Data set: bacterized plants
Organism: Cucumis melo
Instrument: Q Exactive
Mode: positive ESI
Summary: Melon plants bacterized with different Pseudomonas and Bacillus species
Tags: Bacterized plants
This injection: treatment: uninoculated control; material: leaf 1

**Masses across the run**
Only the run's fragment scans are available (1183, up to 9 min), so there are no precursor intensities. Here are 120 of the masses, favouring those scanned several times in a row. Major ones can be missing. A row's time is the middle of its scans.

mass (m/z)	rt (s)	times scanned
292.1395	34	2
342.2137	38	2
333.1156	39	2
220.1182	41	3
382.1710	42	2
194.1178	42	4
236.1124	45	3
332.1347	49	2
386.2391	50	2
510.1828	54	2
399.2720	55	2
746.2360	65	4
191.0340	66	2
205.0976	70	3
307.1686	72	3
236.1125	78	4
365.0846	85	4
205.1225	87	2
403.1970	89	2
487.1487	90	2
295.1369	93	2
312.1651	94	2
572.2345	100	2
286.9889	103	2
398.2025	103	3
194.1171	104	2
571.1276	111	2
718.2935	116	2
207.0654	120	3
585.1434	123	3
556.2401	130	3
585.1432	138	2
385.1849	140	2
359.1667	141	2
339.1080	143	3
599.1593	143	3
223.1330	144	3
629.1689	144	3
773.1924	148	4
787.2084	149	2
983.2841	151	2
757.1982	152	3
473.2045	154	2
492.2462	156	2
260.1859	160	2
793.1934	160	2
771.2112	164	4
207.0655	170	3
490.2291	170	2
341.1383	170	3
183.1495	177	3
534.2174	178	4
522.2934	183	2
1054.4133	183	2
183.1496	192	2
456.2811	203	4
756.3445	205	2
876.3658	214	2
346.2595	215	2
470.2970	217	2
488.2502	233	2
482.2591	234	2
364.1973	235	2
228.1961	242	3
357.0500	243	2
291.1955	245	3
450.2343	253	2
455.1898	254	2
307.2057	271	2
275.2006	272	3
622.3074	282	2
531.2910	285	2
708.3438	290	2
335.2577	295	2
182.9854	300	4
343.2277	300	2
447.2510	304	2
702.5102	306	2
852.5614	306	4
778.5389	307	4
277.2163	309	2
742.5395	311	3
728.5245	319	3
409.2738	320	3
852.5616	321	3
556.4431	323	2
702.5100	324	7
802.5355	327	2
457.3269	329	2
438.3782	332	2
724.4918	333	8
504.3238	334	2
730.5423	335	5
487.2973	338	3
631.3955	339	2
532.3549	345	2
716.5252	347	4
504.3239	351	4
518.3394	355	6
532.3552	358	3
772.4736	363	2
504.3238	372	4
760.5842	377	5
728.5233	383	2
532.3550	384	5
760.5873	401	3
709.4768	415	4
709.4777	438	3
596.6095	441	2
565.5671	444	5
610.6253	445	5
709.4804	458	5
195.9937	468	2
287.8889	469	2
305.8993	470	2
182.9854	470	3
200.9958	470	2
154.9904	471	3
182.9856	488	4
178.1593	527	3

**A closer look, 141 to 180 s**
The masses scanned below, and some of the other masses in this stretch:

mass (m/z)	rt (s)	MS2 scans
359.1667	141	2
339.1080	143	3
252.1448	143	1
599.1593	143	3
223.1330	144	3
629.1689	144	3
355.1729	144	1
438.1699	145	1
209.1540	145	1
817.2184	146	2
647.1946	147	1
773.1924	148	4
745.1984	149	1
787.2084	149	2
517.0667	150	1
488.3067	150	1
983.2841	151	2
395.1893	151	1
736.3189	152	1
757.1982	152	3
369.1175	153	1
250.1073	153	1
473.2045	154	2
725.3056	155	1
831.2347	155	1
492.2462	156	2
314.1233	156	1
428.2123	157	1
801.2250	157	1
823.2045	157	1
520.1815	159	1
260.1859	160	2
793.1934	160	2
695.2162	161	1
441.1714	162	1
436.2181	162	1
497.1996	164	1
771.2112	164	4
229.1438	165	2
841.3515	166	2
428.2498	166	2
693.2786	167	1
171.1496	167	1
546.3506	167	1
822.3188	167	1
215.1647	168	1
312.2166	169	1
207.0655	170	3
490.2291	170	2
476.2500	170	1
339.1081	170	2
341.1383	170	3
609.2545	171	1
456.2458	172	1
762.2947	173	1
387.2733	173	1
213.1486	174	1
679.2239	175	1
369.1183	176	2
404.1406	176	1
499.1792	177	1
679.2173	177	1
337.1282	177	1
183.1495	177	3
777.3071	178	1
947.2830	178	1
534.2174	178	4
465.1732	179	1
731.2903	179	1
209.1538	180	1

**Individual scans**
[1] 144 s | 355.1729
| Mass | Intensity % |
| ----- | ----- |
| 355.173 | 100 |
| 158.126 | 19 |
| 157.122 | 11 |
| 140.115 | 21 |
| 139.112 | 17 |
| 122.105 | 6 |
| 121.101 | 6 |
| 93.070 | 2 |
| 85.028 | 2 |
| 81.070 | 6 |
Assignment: Best ion formula, uncertain: C16H28NaO7+. This ion alone may not settle the call.

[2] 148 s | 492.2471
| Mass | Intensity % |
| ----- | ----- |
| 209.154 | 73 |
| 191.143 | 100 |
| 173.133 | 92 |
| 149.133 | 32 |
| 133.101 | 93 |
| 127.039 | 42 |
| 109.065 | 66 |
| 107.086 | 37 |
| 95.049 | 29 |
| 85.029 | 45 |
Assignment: C22H38NO11+; most likely C22H34O11 as [M+NH4]+. No structure assigned. A better scan would help confirm this.
Fragment ions: m/z 209.154 C13H21O2+; m/z 191.143 C13H19O+; m/z 173.133 C13H17+; m/z 149.133 C11H17+; m/z 133.101 C10H13+; m/z 127.039 C6H7O3+; m/z 109.065 C7H9O+; m/z 107.086 C8H11+; m/z 95.049 C6H7O+; m/z 85.029 C4H5O2+

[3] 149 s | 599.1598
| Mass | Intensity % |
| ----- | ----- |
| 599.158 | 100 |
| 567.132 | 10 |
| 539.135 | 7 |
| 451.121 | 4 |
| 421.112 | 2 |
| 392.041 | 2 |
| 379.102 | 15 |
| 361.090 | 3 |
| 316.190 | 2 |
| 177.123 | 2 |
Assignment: C24H32NaO16+; most likely C24H32O16 as [M+Na]+. No structure assigned.
Fragment ions: m/z 599.158 precursor; m/z 567.132 C23H28NaO15+ (loss of CH4O); m/z 539.135 C22H28NaO14+ (loss of C2H4O2); m/z 451.121 C19H24NaO11+; m/z 361.090 C16H18NaO8+

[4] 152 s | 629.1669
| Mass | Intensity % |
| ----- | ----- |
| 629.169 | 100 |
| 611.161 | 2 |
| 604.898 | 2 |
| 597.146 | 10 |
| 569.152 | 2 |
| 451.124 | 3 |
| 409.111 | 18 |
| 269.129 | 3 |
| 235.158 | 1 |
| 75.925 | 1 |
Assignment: C25H34NaO17+; most likely C25H34O17 as [M+Na]+. No structure assigned.
Fragment ions: m/z 629.169 precursor; m/z 611.161 C25H32NaO16+ (loss of H2O); m/z 597.146 C24H30NaO16+ (loss of CH4O); m/z 569.152 C25H29O15+; m/z 451.124 C21H23O11+; m/z 409.111 C17H22NaO10+

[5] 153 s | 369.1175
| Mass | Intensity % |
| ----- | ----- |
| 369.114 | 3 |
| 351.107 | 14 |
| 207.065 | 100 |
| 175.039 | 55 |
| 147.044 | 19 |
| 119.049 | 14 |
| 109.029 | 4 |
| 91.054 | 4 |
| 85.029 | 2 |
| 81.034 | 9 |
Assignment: Ion formula C17H21O9+; adduct and structure open. Likely class: Cinnamic acids and derivatives.
Fragment ions: m/z 369.114 precursor; m/z 351.107 C17H19O8+ (loss of H2O); m/z 207.065 C11H11O4+; m/z 175.039 C10H7O3+; m/z 147.044 C9H7O2+; m/z 119.049 C8H7O+; m/z 91.054 C7H7+; m/z 81.034 C5H5O+

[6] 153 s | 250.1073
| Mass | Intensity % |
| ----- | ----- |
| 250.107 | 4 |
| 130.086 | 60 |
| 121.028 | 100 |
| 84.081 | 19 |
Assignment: C13H16NO4+; most likely C13H15NO4 as [M+H]+. No structure assigned.
Structure candidates for C13H15NO4 [M+H]+, most likely first: 0.12 1-(4-hydroxybenzoyl)piperidine-2-carboxylic acid, O=C(O)C1CCCCN1C(=O)c1ccc(O)cc1; 0.05 1-(4-hydroxybenzoyl)-2-methylpyrrolidine-2-carboxylic acid, CC1(C(=O)O)CCCN1C(=O)c1ccc(O)cc1; 0.83 not listed
Fragment ions: m/z 250.107 precursor; m/z 130.086 C6H12NO2+; m/z 121.028 C7H5O2+; m/z 84.081 C5H10N+

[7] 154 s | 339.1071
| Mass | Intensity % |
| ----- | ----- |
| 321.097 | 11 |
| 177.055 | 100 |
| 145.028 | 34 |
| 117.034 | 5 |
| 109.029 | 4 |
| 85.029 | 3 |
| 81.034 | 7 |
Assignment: [M+H-H2O]+ of C16H20O9; a weak lead is HY-N2723, COc1cc(C=CC(=O)OCC2OC(O)C(O)C(O)C2O)ccc1O or something close to it. Likely class: Cinnamic acids and derivatives.
Structure candidates for C16H20O9 [M+H-H2O]+, most likely first: 0.19 HY-N2723, COc1cc(C=CC(=O)OCC2OC(O)C(O)C(O)C2O)ccc1O; 0.14 Feruloyl Hexoside, COc1cc(C=CC(=O)OC2OC(CO)C(O)C(O)C2O)ccc1O; 0.67 not listed
Fragment ions: m/z 321.097 C16H17O7+ (loss of H2O); m/z 177.055 C10H9O3+; m/z 145.028 C9H5O2+; m/z 117.034 C8H5O+; m/z 109.029 C6H5O2+; m/z 81.034 C5H5O+

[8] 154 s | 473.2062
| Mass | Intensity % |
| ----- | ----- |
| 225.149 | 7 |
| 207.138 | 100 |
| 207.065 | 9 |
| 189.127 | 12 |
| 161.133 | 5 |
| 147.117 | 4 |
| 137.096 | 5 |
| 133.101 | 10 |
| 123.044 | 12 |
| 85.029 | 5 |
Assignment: Small ions: 161.133 C12H17+, 137.096 C9H13O+, 133.101 C10H13+, 123.044 C7H7O2+. Formula: undetermined. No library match.

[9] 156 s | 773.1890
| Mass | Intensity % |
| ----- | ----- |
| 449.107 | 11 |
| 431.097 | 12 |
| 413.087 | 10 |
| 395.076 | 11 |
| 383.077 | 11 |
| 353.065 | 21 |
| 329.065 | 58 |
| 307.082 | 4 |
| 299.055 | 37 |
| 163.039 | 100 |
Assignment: C36H37O19+; most likely C36H36O19 as [M+H]+. No structure assigned.
Structure candidates for C36H36O19 [M+H]+, most likely first: 0.14 O=C(C=Cc1ccc(O)c(O)c1)OCC1OC(OC2C(c3c(O)cc4oc(-c5ccc(O)c(O)c5)cc(=O)c4c3O)OC(CO)C(O)C2O)C(O)C(O)C1O (in silico); 0.06 O=C(C=Cc1ccc(O)c(O)c1)OCC1OC(Oc2cc3oc(-c4ccc(O)c(O)c4)cc(=O)c3c(O)c2C2OC(CO)C(O)C(O)C2O)C(O)C(O)C1O (in silico); 0.80 not listed
Fragment ions: m/z 449.107 C21H21O11+; m/z 431.097 C21H19O10+; m/z 413.087 C21H17O9+; m/z 395.076 C21H15O8+; m/z 383.077 C20H15O8+; m/z 353.065 C19H13O7+; m/z 329.065 C17H13O7+; m/z 299.055 C16H11O6+; m/z 163.039 C9H7O3+

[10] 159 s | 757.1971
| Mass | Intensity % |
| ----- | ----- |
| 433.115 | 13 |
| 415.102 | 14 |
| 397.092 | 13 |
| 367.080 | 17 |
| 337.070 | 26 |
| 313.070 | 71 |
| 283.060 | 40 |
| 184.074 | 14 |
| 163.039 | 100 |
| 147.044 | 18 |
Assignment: [M+H]+ of C36H36O18; a weak lead is O=C(C=Cc1ccc(O)c(O)c1)OCC1OC(OC2C(c3c(O)cc4oc(-c5ccc(O)cc5)cc(=O)c4c3O)OC(CO)C(O)C2O)C(O)C(O)C1O or something close to it. Likely class: Flavonoids.
Structure candidates for C36H36O18 [M+H]+, most likely first: 0.23 O=C(C=Cc1ccc(O)c(O)c1)OCC1OC(OC2C(c3c(O)cc4oc(-c5ccc(O)cc5)cc(=O)c4c3O)OC(CO)C(O)C2O)C(O)C(O)C1O; 0.08 Isovitexin 7-O-(6'''-caffeoyl)-glucopyranoside, O=C(C=Cc1ccc(O)c(O)c1)OCC1OC(Oc2cc3oc(-c4ccc(O)cc4)cc(=O)c3c(O)c2C2OC(CO)C(O)C(O)C2O)C(O)C(O)C1O; 0.69 not listed
Fragment ions: m/z 433.115 C21H21O10+; m/z 415.102 C21H19O9+; m/z 397.092 C21H17O8+; m/z 367.080 C20H15O7+; m/z 337.070 C19H13O6+; m/z 313.070 C17H13O6+; m/z 283.060 C16H11O5+; m/z 163.039 C9H7O3+; m/z 147.044 C9H7O2+

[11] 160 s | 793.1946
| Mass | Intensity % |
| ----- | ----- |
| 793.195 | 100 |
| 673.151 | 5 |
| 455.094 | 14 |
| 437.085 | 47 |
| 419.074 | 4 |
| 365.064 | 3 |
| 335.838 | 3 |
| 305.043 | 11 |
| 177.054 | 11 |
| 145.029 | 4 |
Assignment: C37H38NaO18+; most likely C37H38O18 as [M+Na]+. No structure assigned.
Structure candidates for C37H38O18 [M+Na]+, most likely first: 0.27 2''-O-(6-feruloylglucosyl)isovitexin, COc1cc(C=CC(=O)OCC2OC(OC3C(c4c(O)cc5oc(-c6ccc(O)cc6)cc(=O)c5c4O)OC(CO)C(O)C3O)C(O)C(O)C2O)ccc1O; 0.12 6'''-Feruloylsaponarin, COc1cc(C=CC(=O)OCC2OC(Oc3cc4oc(-c5ccc(O)cc5)cc(=O)c4c(O)c3C3OC(CO)C(O)C(O)C3O)C(O)C(O)C2O)ccc1O; 0.61 not listed
Fragment ions: m/z 793.195 precursor; m/z 673.151 C33H30NaO14+; m/z 455.094 C21H20NaO10+; m/z 419.074 C21H16NaO8+; m/z 365.064 C18H14NaO7+; m/z 305.043 C16H10NaO5+; m/z 177.054 C10H9O3+; m/z 145.029 C9H5O2+

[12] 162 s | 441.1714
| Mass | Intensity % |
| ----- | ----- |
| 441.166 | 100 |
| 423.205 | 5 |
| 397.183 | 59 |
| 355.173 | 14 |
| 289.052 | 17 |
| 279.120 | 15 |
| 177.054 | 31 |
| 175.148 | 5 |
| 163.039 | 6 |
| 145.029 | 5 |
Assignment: Formula: undetermined. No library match.

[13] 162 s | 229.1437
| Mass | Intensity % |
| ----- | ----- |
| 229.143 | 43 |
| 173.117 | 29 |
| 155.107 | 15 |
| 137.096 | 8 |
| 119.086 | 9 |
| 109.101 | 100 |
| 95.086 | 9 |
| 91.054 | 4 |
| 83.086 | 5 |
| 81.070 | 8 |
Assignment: C12H21O4+; most likely C12H20O4 as [M+H]+. No structure assigned.
Fragment ions: m/z 229.143 precursor; m/z 173.117 C9H17O3+ (loss of C3H4O); m/z 155.107 C9H15O2+ (loss of C3H6O2); m/z 137.096 C9H13O+ (loss of C3H8O3); m/z 119.086 C9H11+; m/z 109.101 C8H13+; m/z 95.086 C7H11+; m/z 91.054 C7H7+; m/z 83.086 C6H11+; m/z 81.070 C6H9+

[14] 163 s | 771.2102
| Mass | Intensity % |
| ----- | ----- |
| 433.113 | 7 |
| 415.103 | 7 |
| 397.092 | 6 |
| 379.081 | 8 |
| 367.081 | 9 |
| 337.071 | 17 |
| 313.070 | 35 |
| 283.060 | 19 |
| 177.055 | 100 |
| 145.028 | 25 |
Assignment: Appears at about the same time as scan 11, and the two masses fit one molecule, C37H38O18, as [M+Na]+ there and [M+H]+ here. So this ion is probably C37H39O18+.
Fragment ions: m/z 433.113 C21H21O10+; m/z 415.103 C21H19O9+; m/z 397.092 C21H17O8+; m/z 379.081 C21H15O7+; m/z 367.081 C20H15O7+; m/z 337.071 C19H13O6+; m/z 313.070 C17H13O6+; m/z 283.060 C16H11O5+; m/z 177.055 C10H9O3+; m/z 145.028 C9H5O2+

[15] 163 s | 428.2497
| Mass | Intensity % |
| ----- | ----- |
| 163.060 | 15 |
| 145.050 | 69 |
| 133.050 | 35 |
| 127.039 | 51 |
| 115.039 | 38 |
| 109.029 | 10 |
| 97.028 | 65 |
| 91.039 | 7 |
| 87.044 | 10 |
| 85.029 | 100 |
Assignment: C18H38NO10+; most likely C18H34O10 as [M+NH4]+. No structure assigned. Likely class: Fatty Acyls.
Fragment ions: m/z 163.060 C6H11O5+; m/z 145.050 C6H9O4+; m/z 133.050 C5H9O4+; m/z 127.039 C6H7O3+; m/z 115.039 C5H7O3+; m/z 109.029 C6H5O2+; m/z 97.028 C5H5O2+; m/z 91.039 C3H7O3+; m/z 87.044 C4H7O2+; m/z 85.029 C4H5O2+

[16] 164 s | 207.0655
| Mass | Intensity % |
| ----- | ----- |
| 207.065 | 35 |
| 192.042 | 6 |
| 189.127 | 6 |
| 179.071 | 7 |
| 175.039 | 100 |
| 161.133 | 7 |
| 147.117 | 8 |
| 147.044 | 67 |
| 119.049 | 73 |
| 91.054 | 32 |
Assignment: Ion formula C11H11O4+; adduct and structure open. Likely class: Cinnamic acids and derivatives.
Fragment ions: m/z 207.065 precursor; m/z 179.071 C10H11O3+ (loss of CO); m/z 175.039 C10H7O3+ (loss of CH4O); m/z 147.044 C9H7O2+ (loss of C2H4O2); m/z 119.049 C8H7O+ (loss of C3H4O3); m/z 91.054 C7H7+

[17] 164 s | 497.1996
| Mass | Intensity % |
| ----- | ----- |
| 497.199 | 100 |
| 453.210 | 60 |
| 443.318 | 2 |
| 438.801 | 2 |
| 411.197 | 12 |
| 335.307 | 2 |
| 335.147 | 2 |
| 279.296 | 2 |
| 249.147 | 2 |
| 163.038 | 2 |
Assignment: C22H34NaO11+; most likely C22H34O11 as [M+Na]+. No structure assigned.
Fragment ions: m/z 497.199 precursor; m/z 453.210 C21H34NaO9+ (loss of CO2); m/z 411.197 C19H32NaO8+ (loss of C3H2O3); m/z 163.038 C9H7O3+

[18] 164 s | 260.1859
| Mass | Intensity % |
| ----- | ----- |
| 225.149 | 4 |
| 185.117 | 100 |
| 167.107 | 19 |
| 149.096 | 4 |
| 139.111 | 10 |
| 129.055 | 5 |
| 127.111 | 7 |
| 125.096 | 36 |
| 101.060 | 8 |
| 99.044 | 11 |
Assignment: Ion formula C13H26NO4+; adduct and structure open.
Fragment ions: m/z 185.117 C10H17O3+ (loss of C3H9NO); m/z 167.107 C10H15O2+; m/z 149.096 C10H13O+; m/z 139.111 C9H15O+; m/z 129.055 C6H9O3+; m/z 127.111 C8H15O+; m/z 125.096 C8H13O+; m/z 101.060 C5H9O2+; m/z 99.044 C5H7O2+

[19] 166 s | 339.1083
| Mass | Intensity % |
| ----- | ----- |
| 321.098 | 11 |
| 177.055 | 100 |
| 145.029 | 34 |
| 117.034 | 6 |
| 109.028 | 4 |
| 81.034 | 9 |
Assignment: Ion formula C16H19O8+; adduct and structure open. Likely class: Cinnamic acids and derivatives.
Fragment ions: m/z 321.098 C16H17O7+ (loss of H2O); m/z 177.055 C10H9O3+; m/z 145.029 C9H5O2+; m/z 117.034 C8H5O+; m/z 109.028 C6H5O2+; m/z 81.034 C5H5O+

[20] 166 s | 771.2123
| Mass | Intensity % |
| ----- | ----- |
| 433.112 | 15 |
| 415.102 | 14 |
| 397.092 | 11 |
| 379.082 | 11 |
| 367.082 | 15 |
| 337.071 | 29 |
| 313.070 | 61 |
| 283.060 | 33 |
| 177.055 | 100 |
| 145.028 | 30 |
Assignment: Appears at about the same time as scan 11, and the two masses fit one molecule, C37H38O18, as [M+Na]+ there and [M+H]+ here. That would make the ion C37H39O18+.
Fragment ions: m/z 433.112 C21H21O10+; m/z 415.102 C21H19O9+; m/z 397.092 C21H17O8+; m/z 379.082 C21H15O7+; m/z 367.082 C20H15O7+; m/z 337.071 C19H13O6+; m/z 313.070 C17H13O6+; m/z 283.060 C16H11O5+; m/z 177.055 C10H9O3+; m/z 145.028 C9H5O2+

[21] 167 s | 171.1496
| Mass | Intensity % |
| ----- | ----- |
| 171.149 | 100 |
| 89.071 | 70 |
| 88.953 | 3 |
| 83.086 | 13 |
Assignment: C9H19N2O+; most likely C9H18N2O as [M+H]+. No structure assigned.
Structure candidates for C9H18N2O [M+H]+, most likely first: 0.08 2-amino-N-cyclohexylpropanamide, CC(N)C(=O)NC1CCCCC1; 0.04 2-(methylamino)-N-(1-methylcyclopentyl)acetamide, CNCC(=O)NC1(C)CCCC1; 0.04 1-Cyclohexyl-3-ethylurea, CCNC(=O)NC1CCCCC1; 0.84 not listed
Fragment ions: m/z 171.149 precursor; m/z 89.071 C3H9N2O+ (loss of C6H10); m/z 83.086 C6H11+ (loss of C3H8N2O)

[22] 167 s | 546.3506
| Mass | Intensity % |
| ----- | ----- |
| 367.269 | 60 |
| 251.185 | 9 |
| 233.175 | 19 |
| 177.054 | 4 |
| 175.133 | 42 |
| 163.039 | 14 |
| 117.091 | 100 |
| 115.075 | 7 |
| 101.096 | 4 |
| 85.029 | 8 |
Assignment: C24H52NO12+; most likely C24H48O12 as [M+NH4]+. No structure assigned.
Structure candidates for C24H48O12 [M+NH4]+, most likely first: 0.08 CC(CO)OCC(C)OCC(C)OCC(C)OCC(C)OCC(C)OC1OC(CO)C(O)C(O)C1O (in silico); 0.08 CC(O)COC(C)COC(C)COC(C)COC(C)COC(C)COC1OC(CO)C(O)C(O)C1O (in silico); 0.84 not listed
Fragment ions: m/z 367.269 C18H39O7+; m/z 251.185 C12H27O5+; m/z 233.175 C12H25O4+; m/z 175.133 C9H19O3+; m/z 163.039 C9H7O3+; m/z 117.091 C6H13O2+; m/z 115.075 C6H11O2+; m/z 101.096 C6H13O+; m/z 85.029 C4H5O2+

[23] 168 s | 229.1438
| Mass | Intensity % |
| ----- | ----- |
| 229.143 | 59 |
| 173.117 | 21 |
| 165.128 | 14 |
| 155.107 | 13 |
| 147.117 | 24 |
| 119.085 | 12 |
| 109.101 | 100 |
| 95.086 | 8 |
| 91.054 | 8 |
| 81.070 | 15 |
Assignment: C12H21O4+; most likely C12H20O4 as [M+H]+. No structure assigned.
Fragment ions: m/z 229.143 precursor; m/z 173.117 C9H17O3+ (loss of C3H4O); m/z 165.128 C11H17O+ (loss of CH2O2 + H2O); m/z 155.107 C9H15O2+ (loss of C3H6O2); m/z 147.117 C11H15+; m/z 119.085 C9H11+; m/z 109.101 C8H13+; m/z 95.086 C7H11+; m/z 91.054 C7H7+; m/z 81.070 C6H9+

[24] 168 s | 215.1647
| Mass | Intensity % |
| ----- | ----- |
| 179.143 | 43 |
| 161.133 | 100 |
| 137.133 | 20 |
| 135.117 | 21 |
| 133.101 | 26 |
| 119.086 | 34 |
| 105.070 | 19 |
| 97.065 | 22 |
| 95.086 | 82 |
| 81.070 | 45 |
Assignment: C12H23O3+; most likely C12H22O3 as [M+H]+. No structure assigned.
Fragment ions: m/z 179.143 C12H19O+ (loss of 2 H2O); m/z 161.133 C12H17+ (loss of 3 H2O); m/z 137.133 C10H17+ (loss of C2H6O3); m/z 135.117 C10H15+; m/z 133.101 C10H13+; m/z 119.086 C9H11+; m/z 105.070 C8H9+; m/z 97.065 C6H9O+; m/z 95.086 C7H11+; m/z 81.070 C6H9+

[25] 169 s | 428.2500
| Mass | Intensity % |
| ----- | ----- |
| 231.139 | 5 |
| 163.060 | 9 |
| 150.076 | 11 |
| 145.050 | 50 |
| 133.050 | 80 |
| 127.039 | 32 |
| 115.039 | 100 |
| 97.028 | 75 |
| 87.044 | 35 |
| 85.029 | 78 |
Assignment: C18H38NO10+; most likely C18H34O10 as [M+NH4]+. No structure assigned.
Fragment ions: m/z 231.139 C15H19O2+; m/z 163.060 C6H11O5+; m/z 150.076 C5H12NO4+; m/z 145.050 C6H9O4+; m/z 133.050 C5H9O4+; m/z 127.039 C6H7O3+; m/z 115.039 C5H7O3+; m/z 97.028 C5H5O2+; m/z 87.044 C4H7O2+; m/z 85.029 C4H5O2+

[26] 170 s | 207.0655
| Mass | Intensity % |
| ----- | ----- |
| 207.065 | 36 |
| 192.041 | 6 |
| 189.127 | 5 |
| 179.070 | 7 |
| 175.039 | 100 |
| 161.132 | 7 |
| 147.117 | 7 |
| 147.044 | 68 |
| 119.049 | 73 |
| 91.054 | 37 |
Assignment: Ion formula C11H11O4+; adduct and structure open. Likely class: Cinnamic acids and derivatives. Possibly formed in the source.
Fragment ions: m/z 207.065 precursor; m/z 179.070 C10H11O3+ (loss of CO); m/z 175.039 C10H7O3+ (loss of CH4O); m/z 147.044 C9H7O2+ (loss of C2H4O2); m/z 119.049 C8H7O+ (loss of C3H4O3); m/z 91.054 C7H7+

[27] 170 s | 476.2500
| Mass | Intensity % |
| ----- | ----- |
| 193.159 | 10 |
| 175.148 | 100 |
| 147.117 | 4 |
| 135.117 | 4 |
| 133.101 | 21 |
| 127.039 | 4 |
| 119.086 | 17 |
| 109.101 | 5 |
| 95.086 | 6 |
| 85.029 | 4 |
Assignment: C22H38NO10+; most likely C22H34O10 as [M+NH4]+. No structure assigned.
Structure candidates for C22H34O10 [M+NH4]+, most likely first: 0.26 CC1=CC(=O)CC(C)(C)C1CCC(C)OC1OC(COC(=O)CC(=O)O)C(O)C(O)C1O; 0.74 not listed
Fragment ions: m/z 193.159 C13H21O+; m/z 175.148 C13H19+; m/z 135.117 C10H15+; m/z 133.101 C10H13+; m/z 119.086 C9H11+; m/z 109.101 C8H13+; m/z 95.086 C7H11+

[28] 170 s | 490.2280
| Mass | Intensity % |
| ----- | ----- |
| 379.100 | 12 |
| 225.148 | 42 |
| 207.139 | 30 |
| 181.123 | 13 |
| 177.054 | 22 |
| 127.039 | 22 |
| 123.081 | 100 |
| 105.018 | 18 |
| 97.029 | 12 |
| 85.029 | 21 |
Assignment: C22H36NO11+; most likely C22H32O11 as [M+NH4]+. No structure assigned.
Fragment ions: m/z 225.148 C13H21O3+; m/z 207.139 C13H19O2+; m/z 181.123 C11H17O2+; m/z 177.054 C10H9O3+; m/z 127.039 C6H7O3+; m/z 123.081 C8H11O+; m/z 105.018 C3H5O4+; m/z 97.029 C5H5O2+; m/z 85.029 C4H5O2+

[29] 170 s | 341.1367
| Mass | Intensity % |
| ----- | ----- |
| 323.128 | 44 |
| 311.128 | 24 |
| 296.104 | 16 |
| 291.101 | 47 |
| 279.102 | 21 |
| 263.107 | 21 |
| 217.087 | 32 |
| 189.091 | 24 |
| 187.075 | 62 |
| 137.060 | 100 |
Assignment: [M+H-H2O]+ of C20H22O6, probably pinoresinol, COc1cc(C2OCC3C(c4ccc(O)c(OC)c4)OCC23)ccc1O.
Structure candidates for C20H22O6 [M+H-H2O]+, most likely first: 0.72 pinoresinol, COc1cc(C2OCC3C(c4ccc(O)c(OC)c4)OCC23)ccc1O; 0.08 COc1cc(C2c3cc(O)c(OC)cc3CC3C(O)OCC23)ccc1O; 0.07 COc1cc(C2c3cc(O)c(OC)cc3C(O)C3COCC23)ccc1O; 0.13 not listed
Fragment ions: m/z 323.128 C20H19O4+ (loss of H2O); m/z 311.128 C19H19O4+ (loss of CH2O); m/z 296.104 C18H16O4+•; m/z 291.101 C19H15O3+; m/z 279.102 C18H15O3+ (loss of C2H6O2); m/z 263.107 C18H15O2+ (loss of C2H6O3); m/z 217.087 C13H13O3+; m/z 189.091 C12H13O2+; m/z 187.075 C12H11O2+; m/z 137.060 C8H9O2+

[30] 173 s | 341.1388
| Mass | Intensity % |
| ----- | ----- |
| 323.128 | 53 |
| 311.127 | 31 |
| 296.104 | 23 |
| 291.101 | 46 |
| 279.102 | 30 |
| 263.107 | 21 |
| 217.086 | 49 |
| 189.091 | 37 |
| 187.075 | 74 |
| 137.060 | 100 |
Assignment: Ion formula C20H21O5+; adduct and structure open.
Fragment ions: m/z 323.128 C20H19O4+ (loss of H2O); m/z 311.127 C19H19O4+ (loss of CH2O); m/z 296.104 C18H16O4+•; m/z 291.101 C19H15O3+; m/z 279.102 C18H15O3+ (loss of C2H6O2); m/z 263.107 C18H15O2+ (loss of C2H6O3); m/z 217.086 C13H13O3+; m/z 189.091 C12H13O2+; m/z 187.075 C12H11O2+; m/z 137.060 C8H9O2+

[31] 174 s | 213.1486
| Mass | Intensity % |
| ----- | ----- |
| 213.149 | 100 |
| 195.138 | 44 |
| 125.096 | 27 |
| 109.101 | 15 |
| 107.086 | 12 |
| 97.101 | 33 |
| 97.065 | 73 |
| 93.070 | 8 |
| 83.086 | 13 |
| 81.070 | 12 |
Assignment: Ion formula C12H21O3+; adduct and structure open.
Fragment ions: m/z 213.149 precursor; m/z 195.138 C12H19O2+ (loss of H2O); m/z 125.096 C8H13O+ (loss of C4H8O2); m/z 109.101 C8H13+; m/z 107.086 C8H11+; m/z 97.101 C7H13+; m/z 97.065 C6H9O+; m/z 93.070 C7H9+; m/z 83.086 C6H11+; m/z 81.070 C6H9+

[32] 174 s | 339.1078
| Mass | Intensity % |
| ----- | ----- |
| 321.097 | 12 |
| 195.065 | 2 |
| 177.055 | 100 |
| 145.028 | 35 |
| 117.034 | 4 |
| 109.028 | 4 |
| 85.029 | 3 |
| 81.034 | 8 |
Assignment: Ion formula C16H19O8+; adduct and structure open. Likely class: Cinnamic acids and derivatives.
Fragment ions: m/z 321.097 C16H17O7+ (loss of H2O); m/z 177.055 C10H9O3+; m/z 145.028 C9H5O2+; m/z 117.034 C8H5O+; m/z 109.028 C6H5O2+; m/z 81.034 C5H5O+

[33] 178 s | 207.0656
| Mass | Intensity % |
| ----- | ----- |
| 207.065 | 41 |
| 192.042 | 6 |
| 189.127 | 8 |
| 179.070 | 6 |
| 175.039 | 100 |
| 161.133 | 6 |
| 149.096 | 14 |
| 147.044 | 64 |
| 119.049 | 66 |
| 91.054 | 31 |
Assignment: Ion formula C11H11O4+; adduct and structure open.
Fragment ions: m/z 207.065 precursor; m/z 179.070 C10H11O3+ (loss of CO); m/z 175.039 C10H7O3+ (loss of CH4O); m/z 147.044 C9H7O2+ (loss of C2H4O2); m/z 119.049 C8H7O+ (loss of C3H4O3); m/z 91.054 C7H7+

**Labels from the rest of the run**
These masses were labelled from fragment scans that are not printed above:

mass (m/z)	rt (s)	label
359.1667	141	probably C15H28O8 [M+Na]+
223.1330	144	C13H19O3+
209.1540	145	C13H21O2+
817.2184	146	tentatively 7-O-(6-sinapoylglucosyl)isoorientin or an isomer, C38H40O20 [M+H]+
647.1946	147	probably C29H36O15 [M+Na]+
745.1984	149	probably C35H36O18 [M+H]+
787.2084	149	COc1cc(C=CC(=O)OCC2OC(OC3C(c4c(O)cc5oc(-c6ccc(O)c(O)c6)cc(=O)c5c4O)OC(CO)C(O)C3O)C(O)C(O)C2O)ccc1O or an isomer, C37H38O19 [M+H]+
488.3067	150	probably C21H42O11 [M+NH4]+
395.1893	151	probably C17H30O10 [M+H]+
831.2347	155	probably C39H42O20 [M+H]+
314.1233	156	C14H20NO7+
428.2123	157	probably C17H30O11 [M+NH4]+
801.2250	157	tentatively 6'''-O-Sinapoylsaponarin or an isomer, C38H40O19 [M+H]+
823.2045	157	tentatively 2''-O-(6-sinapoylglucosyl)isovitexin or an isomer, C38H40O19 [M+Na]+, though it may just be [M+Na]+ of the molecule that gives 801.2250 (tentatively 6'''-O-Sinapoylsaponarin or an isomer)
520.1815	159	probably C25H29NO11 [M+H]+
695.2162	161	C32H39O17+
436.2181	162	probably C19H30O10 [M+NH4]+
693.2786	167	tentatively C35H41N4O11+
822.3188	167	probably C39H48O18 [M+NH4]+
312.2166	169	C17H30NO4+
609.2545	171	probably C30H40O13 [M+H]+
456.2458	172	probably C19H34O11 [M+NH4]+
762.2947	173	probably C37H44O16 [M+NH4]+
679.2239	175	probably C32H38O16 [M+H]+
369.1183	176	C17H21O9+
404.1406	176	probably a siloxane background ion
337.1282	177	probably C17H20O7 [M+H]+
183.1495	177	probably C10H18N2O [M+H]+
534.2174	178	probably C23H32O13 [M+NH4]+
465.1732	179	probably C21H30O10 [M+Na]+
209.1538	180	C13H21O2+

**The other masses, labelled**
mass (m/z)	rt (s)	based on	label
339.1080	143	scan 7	tentatively HY-N2723 or an isomer, C16H20O9 [M+H-H2O]+
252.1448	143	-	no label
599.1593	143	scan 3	probably C24H32O16 [M+Na]+
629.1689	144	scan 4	probably C25H34O17 [M+Na]+
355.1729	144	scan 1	tentatively C16H28NaO7+
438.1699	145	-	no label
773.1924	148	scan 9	probably C36H36O19 [M+H]+
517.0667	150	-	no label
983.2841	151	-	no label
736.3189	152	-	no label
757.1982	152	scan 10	tentatively O=C(C=Cc1ccc(O)c(O)c1)OCC1OC(OC2C(c3c(O)cc4oc(-c5ccc(O)cc5)cc(=O)c4c3O)OC(CO)C(O)C2O)C(O)C(O)C1O or an isomer, C36H36O18 [M+H]+
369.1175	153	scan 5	C17H21O9+
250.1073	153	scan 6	probably C13H15NO4 [M+H]+
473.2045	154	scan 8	no label
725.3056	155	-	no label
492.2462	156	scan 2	probably C22H34O11 [M+NH4]+
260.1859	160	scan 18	C13H26NO4+
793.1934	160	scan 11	probably C37H38O18 [M+Na]+
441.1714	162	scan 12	no label
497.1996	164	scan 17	probably C22H34O11 [M+Na]+
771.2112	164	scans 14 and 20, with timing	probably [M+H]+ of the molecule that gives 793.1934 (C37H38O18)
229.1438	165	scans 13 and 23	probably C12H20O4 [M+H]+
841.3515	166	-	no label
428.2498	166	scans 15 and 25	probably C18H34O10 [M+NH4]+
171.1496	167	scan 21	probably C9H18N2O [M+H]+
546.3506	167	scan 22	probably C24H48O12 [M+NH4]+
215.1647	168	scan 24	probably C12H22O3 [M+H]+
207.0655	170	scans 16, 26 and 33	C11H11O4+
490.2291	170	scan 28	probably C22H32O11 [M+NH4]+
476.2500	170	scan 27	probably C22H34O10 [M+NH4]+
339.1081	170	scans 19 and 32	C16H19O8+
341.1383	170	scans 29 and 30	likely pinoresinol, C20H22O6 [M+H-H2O]+
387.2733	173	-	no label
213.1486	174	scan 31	C12H21O3+
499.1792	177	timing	probably [M+H-H2O]+ of the molecule that gives 534.2174 (C23H32O13)
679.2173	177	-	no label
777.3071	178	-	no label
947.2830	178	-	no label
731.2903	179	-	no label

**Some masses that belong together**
- At 160 s, 2 masses probably come from one molecule, C37H38O18: 793.1934 [M+Na]+ and 771.2112 [M+H]+.
- At 178 s, 2 masses probably come from one molecule, C23H32O13: 534.2174 [M+NH4]+ and 499.1792 [M+H-H2O]+.